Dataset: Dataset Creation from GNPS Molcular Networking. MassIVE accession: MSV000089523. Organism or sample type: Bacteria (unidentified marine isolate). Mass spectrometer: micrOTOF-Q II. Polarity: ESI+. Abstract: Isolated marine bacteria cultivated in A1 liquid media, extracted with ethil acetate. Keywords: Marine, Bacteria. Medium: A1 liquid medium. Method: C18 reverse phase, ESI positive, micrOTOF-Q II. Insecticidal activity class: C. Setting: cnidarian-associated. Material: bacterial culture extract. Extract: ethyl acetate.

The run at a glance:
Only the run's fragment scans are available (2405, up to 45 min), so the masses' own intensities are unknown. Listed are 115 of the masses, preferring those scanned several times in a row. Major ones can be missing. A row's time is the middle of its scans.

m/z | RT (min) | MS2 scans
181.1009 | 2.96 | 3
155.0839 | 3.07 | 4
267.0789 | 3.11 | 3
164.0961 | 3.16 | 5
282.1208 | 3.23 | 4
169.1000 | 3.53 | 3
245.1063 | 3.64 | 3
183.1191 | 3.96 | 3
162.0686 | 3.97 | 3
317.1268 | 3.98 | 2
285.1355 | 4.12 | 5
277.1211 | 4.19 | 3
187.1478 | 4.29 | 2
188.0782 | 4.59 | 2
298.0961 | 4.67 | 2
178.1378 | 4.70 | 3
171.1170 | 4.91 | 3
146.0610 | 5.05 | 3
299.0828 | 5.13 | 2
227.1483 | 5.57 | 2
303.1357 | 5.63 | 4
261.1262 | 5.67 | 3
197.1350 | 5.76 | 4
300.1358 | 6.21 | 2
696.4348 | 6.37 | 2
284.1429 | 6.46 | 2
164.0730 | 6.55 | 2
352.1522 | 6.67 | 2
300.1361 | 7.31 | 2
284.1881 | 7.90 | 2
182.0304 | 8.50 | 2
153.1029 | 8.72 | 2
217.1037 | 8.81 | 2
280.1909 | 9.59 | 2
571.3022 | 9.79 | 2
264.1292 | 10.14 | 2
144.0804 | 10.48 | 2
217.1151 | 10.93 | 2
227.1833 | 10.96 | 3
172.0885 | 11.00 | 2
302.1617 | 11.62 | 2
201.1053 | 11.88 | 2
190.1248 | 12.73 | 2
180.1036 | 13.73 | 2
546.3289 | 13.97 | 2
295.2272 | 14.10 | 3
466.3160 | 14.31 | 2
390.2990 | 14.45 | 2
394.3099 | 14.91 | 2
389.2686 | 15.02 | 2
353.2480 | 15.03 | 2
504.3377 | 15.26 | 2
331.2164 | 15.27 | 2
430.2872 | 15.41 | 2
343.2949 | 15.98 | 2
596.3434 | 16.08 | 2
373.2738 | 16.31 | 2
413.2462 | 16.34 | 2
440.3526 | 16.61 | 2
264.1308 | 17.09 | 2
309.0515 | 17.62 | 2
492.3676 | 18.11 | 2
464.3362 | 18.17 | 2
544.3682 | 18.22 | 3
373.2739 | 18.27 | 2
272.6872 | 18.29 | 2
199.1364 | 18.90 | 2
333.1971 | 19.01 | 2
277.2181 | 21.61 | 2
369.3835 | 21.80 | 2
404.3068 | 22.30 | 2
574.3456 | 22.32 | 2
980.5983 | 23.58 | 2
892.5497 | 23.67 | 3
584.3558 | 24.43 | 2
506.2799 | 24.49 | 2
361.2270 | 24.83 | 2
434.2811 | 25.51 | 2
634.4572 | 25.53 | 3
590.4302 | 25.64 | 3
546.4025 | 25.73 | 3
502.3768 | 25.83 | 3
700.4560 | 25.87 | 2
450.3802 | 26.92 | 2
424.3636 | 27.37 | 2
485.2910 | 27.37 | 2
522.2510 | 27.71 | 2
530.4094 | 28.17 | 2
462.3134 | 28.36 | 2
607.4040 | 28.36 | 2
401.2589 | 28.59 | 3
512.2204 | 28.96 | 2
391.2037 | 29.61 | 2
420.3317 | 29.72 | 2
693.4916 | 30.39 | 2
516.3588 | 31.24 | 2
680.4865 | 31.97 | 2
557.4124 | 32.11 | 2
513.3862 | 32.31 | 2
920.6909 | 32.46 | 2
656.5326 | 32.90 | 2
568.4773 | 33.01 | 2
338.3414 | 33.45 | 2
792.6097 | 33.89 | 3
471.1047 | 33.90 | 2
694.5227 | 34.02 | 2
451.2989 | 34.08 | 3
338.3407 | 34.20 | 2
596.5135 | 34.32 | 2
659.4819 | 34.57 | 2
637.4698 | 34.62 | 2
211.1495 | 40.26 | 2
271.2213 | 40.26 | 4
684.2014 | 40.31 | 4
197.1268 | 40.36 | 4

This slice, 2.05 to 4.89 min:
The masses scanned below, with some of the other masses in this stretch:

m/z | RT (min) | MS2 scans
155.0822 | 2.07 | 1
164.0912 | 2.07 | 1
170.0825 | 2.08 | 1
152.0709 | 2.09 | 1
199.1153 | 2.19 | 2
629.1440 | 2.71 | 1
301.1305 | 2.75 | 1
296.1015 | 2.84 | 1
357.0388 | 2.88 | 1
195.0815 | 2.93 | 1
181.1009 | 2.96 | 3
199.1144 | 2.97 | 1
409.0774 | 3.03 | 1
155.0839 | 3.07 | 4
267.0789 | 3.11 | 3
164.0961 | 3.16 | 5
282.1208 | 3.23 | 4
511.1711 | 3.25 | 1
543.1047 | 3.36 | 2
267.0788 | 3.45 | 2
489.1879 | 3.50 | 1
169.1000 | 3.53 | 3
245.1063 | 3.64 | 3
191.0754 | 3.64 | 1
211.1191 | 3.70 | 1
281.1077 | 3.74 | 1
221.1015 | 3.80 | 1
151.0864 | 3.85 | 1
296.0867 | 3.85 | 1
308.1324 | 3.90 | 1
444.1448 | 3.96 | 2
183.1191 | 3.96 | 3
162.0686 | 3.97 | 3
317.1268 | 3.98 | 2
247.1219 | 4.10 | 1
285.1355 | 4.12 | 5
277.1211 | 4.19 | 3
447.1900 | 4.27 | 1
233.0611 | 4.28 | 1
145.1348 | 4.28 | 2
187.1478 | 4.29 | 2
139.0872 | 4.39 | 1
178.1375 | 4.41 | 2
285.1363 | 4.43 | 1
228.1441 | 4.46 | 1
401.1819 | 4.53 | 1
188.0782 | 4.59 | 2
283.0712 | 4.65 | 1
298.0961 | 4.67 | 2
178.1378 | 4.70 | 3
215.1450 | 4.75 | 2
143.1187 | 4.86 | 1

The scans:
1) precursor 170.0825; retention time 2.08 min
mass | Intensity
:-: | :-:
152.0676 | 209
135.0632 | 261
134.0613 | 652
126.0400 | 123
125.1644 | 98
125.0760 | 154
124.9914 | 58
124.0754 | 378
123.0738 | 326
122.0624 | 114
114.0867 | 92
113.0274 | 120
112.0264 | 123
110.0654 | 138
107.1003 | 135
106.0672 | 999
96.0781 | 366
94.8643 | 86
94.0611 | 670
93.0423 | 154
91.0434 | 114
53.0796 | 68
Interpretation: Composition C8H12NO3+; not identified further. Some main peaks are unassigned, so the spectrum may be mixed.

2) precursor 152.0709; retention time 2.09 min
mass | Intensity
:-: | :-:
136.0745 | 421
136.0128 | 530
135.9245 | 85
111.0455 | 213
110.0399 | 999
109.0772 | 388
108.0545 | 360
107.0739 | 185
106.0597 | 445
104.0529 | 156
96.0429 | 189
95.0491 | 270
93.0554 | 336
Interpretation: C8H10NO2+; most likely C8H9NO2 as [M+H]+. No structure assigned. Some main peaks are unassigned, so the spectrum may be mixed.

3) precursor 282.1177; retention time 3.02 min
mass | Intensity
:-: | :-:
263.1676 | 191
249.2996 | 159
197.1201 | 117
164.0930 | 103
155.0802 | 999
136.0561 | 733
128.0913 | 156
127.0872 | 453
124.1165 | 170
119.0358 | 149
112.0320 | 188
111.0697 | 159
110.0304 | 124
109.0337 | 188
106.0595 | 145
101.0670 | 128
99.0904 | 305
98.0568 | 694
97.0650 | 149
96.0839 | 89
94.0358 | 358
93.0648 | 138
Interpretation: C11H16N5O4+; most likely C11H15N5O4 as [M+H]+. No structure assigned. This scan alone may not settle the call. Confidence 0.73.
Assigned peaks:
  93.0648 C2H9N2O2+ loss of C9H7N3O2
  97.0650 C6H9O+ loss of C5H7N5O3
  99.0904 C5H11N2+ loss of C6H5N3O4
  119.0358 C5H3N4+ loss of C6H13NO4
  127.0872 C6H11N2O+ loss of C5H5N3O3
  155.0802 C7H11N2O2+ loss of C4H5N3O2
  164.0930 C7H10N5+ loss of C4H6O4
Chance of each structure for C11H15N5O4 [M+H]+:
  0.08 3'-O-Methyladenosine, COC1C(CO)OC(n2cnc3c(N)ncnc32)C1O
  0.03 CC1(O)C(CO)OC(n2cnc3c(N)ncnc32)C1O
  0.03 CC1(CO)OC(n2cnc3c(N)ncnc32)C(O)C1O
  0.86 other

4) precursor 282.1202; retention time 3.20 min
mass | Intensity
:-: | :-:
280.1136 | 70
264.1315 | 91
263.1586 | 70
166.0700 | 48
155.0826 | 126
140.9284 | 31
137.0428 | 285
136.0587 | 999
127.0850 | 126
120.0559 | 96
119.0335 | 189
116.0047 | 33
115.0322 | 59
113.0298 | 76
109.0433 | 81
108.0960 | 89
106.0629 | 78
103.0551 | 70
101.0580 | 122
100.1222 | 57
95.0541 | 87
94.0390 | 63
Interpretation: C11H16N5O4+; most likely C11H15N5O4 as [M+H]+. No structure assigned. Confidence 0.87.
Assigned peaks:
  94.0390 C4H4N3+ loss of C7H12N2O4
  103.0551 C8H7+ loss of C3H9N5O4
  106.0629 C7H8N+ loss of C4H8N4O4
  120.0559 C6H6N3+ loss of C5H10N2O4
  127.0850 C6H11N2O+ loss of C5H5N3O3
  136.0587 C4H10NO4+ loss of C7H6N4
  155.0826 C7H11N2O2+ loss of C4H5N3O2
  166.0700 C6H8N5O+ loss of C5H8O3
Chance of each structure for C11H15N5O4 [M+H]+:
  0.11 3'-O-Methyladenosine, COC1C(CO)OC(n2cnc3c(N)ncnc32)C1O
  0.04 CC1(O)C(CO)OC(n2cnc3c(N)ncnc32)C1O
  0.04 CC1(CO)OC(n2cnc3c(N)ncnc32)C(O)C1O
  0.81 other

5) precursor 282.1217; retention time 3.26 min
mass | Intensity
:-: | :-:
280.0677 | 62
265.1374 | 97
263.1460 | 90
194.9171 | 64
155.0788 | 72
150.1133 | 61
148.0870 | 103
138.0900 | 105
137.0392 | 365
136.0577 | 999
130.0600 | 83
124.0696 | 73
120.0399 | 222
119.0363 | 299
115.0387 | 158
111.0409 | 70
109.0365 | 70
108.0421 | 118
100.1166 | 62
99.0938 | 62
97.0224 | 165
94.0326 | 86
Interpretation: C11H16N5O4+; most likely C11H15N5O4 as [M+H]+. No structure assigned. This scan alone may not settle the call. Confidence 0.80.
Assigned peaks:
  115.0387 C5H7O3+ loss of C6H9N5O
  130.0600 C4H8N3O2+ loss of C7H8N2O2
  138.0900 C8H12NO+ loss of C3H4N4O3
  148.0870 C8H10N3+ loss of C3H6N2O4
Chance of each structure for C11H15N5O4 [M+H]+:
  0.09 3'-O-Methyladenosine, COC1C(CO)OC(n2cnc3c(N)ncnc32)C1O
  0.03 CC1(O)C(CO)OC(n2cnc3c(N)ncnc32)C1O
  0.03 CC1(CO)OC(n2cnc3c(N)ncnc32)C(O)C1O
  0.85 other

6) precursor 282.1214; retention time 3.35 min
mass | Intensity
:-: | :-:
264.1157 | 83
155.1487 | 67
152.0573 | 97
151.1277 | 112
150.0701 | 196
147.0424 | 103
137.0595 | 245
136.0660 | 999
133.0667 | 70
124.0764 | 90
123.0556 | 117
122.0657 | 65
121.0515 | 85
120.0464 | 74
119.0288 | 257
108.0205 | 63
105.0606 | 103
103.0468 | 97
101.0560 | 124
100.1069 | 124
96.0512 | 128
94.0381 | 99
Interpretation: Tentative composition C11H16N5O4+. Some main peaks are unassigned, so the spectrum may be mixed.

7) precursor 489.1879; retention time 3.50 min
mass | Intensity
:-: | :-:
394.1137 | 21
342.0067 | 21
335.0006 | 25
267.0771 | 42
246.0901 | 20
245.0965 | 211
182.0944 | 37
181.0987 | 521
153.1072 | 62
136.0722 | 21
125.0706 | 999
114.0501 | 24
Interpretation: Tentative composition C20H33N4O6S2+. Confidence 0.81.
Assigned peaks:
  125.0706 C6H9N2O+

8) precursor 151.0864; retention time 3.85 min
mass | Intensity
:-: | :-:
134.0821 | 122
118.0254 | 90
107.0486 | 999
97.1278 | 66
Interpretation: C8H11N2O+; most likely C8H10N2O as [M+H]+. No structure assigned. Confidence 0.73.
Assigned peaks:
  107.0486 C7H7O+ loss of CH4N2

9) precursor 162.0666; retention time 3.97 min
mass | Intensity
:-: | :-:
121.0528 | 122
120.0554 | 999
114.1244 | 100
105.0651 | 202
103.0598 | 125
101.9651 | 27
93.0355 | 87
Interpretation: C8H8N3O+; most likely C8H7N3O as [M+H]+. No structure assigned. This scan alone may not settle the call. Confidence 0.77.
Assigned peaks:
  120.0554 C6H6N3+ loss of C2H2O
Chance of each structure for C8H7N3O [M+H]+:
  0.10 4-Acetylimidazo[4,5-c]pyridine, CC(=O)c1nccc2nc[nH]c12
  0.04 1-(7H-pyrrolo[2,3-d]pyrimidin-2-yl)ethanone, CC(=O)c1ncc2cc[nH]c2n1
  0.86 other

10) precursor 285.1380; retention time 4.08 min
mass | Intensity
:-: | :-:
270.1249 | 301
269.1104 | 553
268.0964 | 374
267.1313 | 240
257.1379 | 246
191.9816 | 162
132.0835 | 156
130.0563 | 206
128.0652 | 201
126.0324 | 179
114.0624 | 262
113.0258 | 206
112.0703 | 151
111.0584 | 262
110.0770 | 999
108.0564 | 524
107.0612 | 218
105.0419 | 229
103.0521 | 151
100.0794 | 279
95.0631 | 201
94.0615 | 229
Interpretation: Tentative composition C15H17N4O2+. This scan alone may not settle the call.

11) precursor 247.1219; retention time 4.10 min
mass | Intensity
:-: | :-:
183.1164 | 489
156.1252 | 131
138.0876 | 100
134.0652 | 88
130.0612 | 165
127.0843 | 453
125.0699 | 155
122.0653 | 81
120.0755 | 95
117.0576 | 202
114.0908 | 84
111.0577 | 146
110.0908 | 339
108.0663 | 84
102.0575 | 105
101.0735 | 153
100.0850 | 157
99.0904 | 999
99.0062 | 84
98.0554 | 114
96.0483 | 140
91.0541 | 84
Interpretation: Tentative composition C17H15N2+. Some main peaks are unassigned, so the spectrum may be mixed.

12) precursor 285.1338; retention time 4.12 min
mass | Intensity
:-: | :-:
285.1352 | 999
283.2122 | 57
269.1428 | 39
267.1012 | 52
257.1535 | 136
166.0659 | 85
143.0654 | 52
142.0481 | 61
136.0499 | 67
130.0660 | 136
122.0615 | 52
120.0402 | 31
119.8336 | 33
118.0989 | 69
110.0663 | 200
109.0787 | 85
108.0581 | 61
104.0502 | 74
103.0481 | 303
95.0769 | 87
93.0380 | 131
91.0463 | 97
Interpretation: Tentative composition C15H17N4O2+. This scan alone may not settle the call.

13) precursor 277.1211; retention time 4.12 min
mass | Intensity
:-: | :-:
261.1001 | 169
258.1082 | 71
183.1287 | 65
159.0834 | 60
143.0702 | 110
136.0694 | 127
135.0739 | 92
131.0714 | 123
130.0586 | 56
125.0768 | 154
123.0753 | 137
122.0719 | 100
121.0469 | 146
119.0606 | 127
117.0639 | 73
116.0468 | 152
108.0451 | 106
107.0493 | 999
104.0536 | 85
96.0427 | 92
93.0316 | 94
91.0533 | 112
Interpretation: C14H17N2O4+; most likely C14H16N2O4 as [M+H]+. No structure assigned. This scan alone may not settle the call. Confidence 0.75.
Assigned peaks:
  91.0533 C7H7+ loss of C7H10N2O4
  93.0316 C6H5O+ loss of C8H12N2O3
  96.0427 C5H6NO+ loss of C9H11NO3
  107.0493 C7H7O+ loss of C7H10N2O3
  108.0451 C6H6NO+ loss of C8H11NO3
  117.0639 C4H9N2O2+ loss of C10H8O2
  119.0606 C7H7N2+ loss of C7H10O4
  123.0753 C3H11N2O3+ loss of C11H6O
  131.0714 C6H11O3+ loss of C8H6N2O
  135.0739 C4H11N2O3+ loss of C10H6O
  143.0702 C7H11O3+ loss of C7H6N2O
Chance of each structure for C14H16N2O4 [M+H]+:
  0.17 cyclo(3-Hydroxy-Pro-Tyr), O=C1NC(Cc2ccc(O)cc2)C(=O)N2CC(O)CC12
  0.83 other

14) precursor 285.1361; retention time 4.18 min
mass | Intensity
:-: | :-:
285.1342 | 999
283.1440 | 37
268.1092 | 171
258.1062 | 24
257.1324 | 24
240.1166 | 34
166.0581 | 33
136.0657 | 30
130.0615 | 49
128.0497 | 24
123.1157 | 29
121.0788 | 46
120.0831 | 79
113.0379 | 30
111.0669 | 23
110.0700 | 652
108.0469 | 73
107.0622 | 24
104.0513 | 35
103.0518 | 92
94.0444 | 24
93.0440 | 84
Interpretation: Tentative composition C15H17N4O2+. Confidence 0.86.
Assigned peaks:
  93.0440 C5H5N2+ loss of C10H12N2O2
  103.0518 C8H7+ loss of C7H10N4O2
  110.0700 C5H8N3+ loss of C10H9NO2
  113.0379 C9H5+ loss of C6H12N4O2
  130.0615 C4H8N3O2+ loss of C11H9N
  268.1092 C15H14N3O2+ loss of NH3
  285.1342 C15H17N4O2+ precursor

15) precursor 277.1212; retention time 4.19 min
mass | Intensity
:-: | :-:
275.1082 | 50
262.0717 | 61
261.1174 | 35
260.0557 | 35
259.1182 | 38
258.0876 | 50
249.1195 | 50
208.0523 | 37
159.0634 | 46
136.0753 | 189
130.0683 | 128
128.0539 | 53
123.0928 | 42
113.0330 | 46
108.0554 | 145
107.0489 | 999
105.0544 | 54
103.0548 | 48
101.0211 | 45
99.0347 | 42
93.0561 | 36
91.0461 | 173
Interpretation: Tentative composition C14H17N2O4+. This scan alone may not settle the call. Confidence 0.69.
Assigned peaks:
  101.0211 C4H5O3+ loss of C10H12N2O
  103.0548 C8H7+ loss of C6H10N2O4
  105.0544 C4H9O3+ loss of C10H8N2O
  107.0489 C7H7O+ loss of C7H10N2O3
  113.0330 C4H5N2O2+ loss of C10H12O2
  123.0928 C7H11N2+ loss of C7H6O4
  136.0753 C8H10NO+ loss of C6H7NO3
  159.0634 C7H11O4+ loss of C7H6N2
  249.1195 C13H17N2O3+ loss of CO
Chance of each structure for C14H16N2O4 [M+H]+:
  0.15 cyclo(3-Hydroxy-Pro-Tyr), O=C1NC(Cc2ccc(O)cc2)C(=O)N2CC(O)CC12
  0.85 other

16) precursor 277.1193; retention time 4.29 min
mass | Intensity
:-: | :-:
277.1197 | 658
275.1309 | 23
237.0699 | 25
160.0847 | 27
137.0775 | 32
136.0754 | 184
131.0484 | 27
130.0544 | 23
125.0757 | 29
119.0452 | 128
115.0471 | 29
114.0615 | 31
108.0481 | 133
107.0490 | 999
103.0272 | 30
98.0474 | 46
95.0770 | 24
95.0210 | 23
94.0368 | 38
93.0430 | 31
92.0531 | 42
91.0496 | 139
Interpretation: Tentatively cyclo(3-Hydroxy-Pro-Tyr), O=C1NC(Cc2ccc(O)cc2)C(=O)N2CC(O)CC12 or a related isomer (C14H16N2O4, [M+H]+). Confidence 0.52.
Assigned peaks:
  91.0496 C2H7N2O2+ loss of C12H10O2
  107.0490 C7H7O+ loss of C7H10N2O3
  119.0452 C3H7N2O3+ loss of C11H10O
  136.0754 C8H10NO+ loss of C6H7NO3
  277.1197 C14H17N2O4+ precursor
Chance of each structure for C14H16N2O4 [M+H]+:
  0.43 cyclo(3-Hydroxy-Pro-Tyr), O=C1NC(Cc2ccc(O)cc2)C(=O)N2CC(O)CC12
  0.57 other

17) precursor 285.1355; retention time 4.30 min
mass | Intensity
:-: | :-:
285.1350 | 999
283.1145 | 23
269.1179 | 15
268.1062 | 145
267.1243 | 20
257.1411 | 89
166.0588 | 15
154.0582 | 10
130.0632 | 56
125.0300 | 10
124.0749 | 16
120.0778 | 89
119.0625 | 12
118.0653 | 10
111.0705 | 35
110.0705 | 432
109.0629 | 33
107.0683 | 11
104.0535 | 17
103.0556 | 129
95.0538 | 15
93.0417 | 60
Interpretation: Tentative composition C15H17N4O2+. Confidence 0.86.
Assigned peaks:
  103.0556 C8H7+ loss of C7H10N4O2
  110.0705 C5H8N3+ loss of C10H9NO2
  120.0778 C3H10N3O2+ loss of C12H7N
  130.0632 C9H8N+ loss of C6H9N3O2
  257.1411 C14H17N4O+ loss of CO
  267.1243 C15H15N4O+ loss of H2O
  268.1062 C15H14N3O2+ loss of NH3
  285.1350 C15H17N4O2+ precursor

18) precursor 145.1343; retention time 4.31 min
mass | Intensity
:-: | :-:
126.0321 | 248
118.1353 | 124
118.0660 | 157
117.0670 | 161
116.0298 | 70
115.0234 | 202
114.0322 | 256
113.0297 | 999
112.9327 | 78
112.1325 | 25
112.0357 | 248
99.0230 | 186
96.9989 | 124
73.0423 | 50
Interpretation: Tentative composition C7H17N2O+. This scan alone may not settle the call. Some main peaks are unassigned, so the spectrum may be mixed.

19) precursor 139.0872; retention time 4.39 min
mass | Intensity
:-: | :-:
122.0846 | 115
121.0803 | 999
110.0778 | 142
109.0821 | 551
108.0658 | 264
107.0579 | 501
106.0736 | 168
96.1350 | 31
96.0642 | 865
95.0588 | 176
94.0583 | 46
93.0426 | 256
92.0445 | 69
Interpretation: Tentative composition C7H11N2O+. This scan alone may not settle the call. Some main peaks are unassigned, so the spectrum may be mixed.

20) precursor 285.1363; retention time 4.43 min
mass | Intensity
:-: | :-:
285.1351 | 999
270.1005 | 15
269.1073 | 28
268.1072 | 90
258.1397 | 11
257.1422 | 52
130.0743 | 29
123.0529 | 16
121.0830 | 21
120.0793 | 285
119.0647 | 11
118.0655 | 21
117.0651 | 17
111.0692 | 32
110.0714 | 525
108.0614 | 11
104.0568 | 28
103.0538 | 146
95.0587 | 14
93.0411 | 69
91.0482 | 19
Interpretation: Tentative composition C15H17N4O2+. Confidence 0.86.
Assigned peaks:
  103.0538 C8H7+ loss of C7H10N4O2
  110.0714 C5H8N3+ loss of C10H9NO2
  118.0655 C8H8N+ loss of C7H9N3O2
  120.0793 C8H10N+ loss of C7H7N3O2
  268.1072 C15H14N3O2+ loss of NH3
  285.1351 C15H17N4O2+ precursor

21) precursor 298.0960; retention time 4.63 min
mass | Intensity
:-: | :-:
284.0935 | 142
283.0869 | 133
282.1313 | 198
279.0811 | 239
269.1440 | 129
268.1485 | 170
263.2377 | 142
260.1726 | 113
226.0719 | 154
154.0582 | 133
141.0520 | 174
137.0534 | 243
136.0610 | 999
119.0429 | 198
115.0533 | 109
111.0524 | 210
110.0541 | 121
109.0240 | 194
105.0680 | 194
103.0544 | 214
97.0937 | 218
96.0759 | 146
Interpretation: Tentative composition C11H16N5O3S+. This scan alone may not settle the call. Confidence 0.74.
Assigned peaks:
  103.0544 C8H7+ loss of C3H9N5O3S
  105.0680 C8H9+ loss of C3H7N5O3S
  136.0610 C5H6N5+ loss of C6H10O3S
  226.0719 C11H8N5O+

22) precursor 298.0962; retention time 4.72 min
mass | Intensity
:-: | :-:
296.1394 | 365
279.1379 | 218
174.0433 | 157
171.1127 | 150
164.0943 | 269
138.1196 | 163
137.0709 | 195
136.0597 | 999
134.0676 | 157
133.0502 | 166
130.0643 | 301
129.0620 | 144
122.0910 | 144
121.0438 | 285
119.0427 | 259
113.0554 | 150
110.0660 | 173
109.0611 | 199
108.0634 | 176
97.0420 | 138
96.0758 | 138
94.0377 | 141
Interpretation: C11H16N5O3S+; most likely C11H15N5O3S as [M+H]+. No structure assigned. This scan alone may not settle the call. Confidence 0.71.
Assigned peaks:
  109.0611 C2H9N2O3+ loss of C9H7N3S
  121.0438 C3H9N2OS+ loss of C8H7N3O2
  122.0910 C3H12N3O2+ loss of C8H4N2OS
  130.0643 C9H8N+ loss of C2H8N4O3S
  133.0502 C6H5N4+ loss of C5H11NO3S
  136.0597 C5H6N5+ loss of C6H10O3S
  137.0709 C7H9N2O+ loss of C4H7N3O2S
  171.1127 C8H15N2O2+ loss of C3HN3OS

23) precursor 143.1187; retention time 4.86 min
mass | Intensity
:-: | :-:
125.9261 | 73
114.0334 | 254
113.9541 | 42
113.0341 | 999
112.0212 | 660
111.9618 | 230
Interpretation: Tentative composition C7H15N2O+. This scan alone may not settle the call. Some main peaks are unassigned, so the spectrum may be mixed.

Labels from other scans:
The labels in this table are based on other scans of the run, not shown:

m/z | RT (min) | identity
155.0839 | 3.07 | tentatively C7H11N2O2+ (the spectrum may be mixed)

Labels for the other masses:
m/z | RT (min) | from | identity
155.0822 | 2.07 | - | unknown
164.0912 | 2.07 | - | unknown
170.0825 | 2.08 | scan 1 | probably C8H12NO3+ (the spectrum may be mixed)
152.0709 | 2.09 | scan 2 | probably C8H9NO2 [M+H]+ (the spectrum may be mixed)
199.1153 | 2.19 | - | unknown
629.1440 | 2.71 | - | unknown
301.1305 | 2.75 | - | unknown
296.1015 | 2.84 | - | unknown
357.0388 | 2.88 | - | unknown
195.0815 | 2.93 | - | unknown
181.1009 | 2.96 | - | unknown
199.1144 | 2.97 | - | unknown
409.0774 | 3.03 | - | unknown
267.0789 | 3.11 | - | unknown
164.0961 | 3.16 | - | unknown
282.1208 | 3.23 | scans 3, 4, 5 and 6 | probably C11H15N5O4 [M+H]+
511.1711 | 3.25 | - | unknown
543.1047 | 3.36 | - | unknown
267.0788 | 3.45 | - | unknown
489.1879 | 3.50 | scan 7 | tentatively C20H33N4O6S2+
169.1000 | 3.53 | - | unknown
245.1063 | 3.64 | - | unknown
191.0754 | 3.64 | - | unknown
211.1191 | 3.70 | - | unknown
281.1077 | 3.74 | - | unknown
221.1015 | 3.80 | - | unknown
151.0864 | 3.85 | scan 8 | probably C8H10N2O [M+H]+
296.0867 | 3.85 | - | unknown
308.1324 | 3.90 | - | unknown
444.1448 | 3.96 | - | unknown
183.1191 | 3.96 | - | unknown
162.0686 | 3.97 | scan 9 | probably C8H7N3O [M+H]+
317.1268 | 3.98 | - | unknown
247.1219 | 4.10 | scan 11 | tentatively C17H15N2+ (the spectrum may be mixed)
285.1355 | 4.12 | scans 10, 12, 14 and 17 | tentatively C15H17N4O2+
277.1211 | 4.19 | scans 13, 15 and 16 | tentatively cyclo(3-Hydroxy-Pro-Tyr) or an isomer, C14H16N2O4 [M+H]+
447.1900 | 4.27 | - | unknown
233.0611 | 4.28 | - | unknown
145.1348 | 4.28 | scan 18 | tentatively C7H17N2O+ (the spectrum may be mixed)
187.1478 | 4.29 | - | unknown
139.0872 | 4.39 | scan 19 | tentatively C7H11N2O+ (the spectrum may be mixed)
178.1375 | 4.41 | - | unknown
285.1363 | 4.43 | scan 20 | tentatively C15H17N4O2+
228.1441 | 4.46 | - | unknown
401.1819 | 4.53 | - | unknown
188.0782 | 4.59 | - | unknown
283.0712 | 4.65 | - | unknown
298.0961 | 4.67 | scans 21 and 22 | probably C11H15N5O3S [M+H]+
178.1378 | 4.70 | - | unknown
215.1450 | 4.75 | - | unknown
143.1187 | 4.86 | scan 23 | tentatively C7H15N2O+ (the spectrum may be mixed)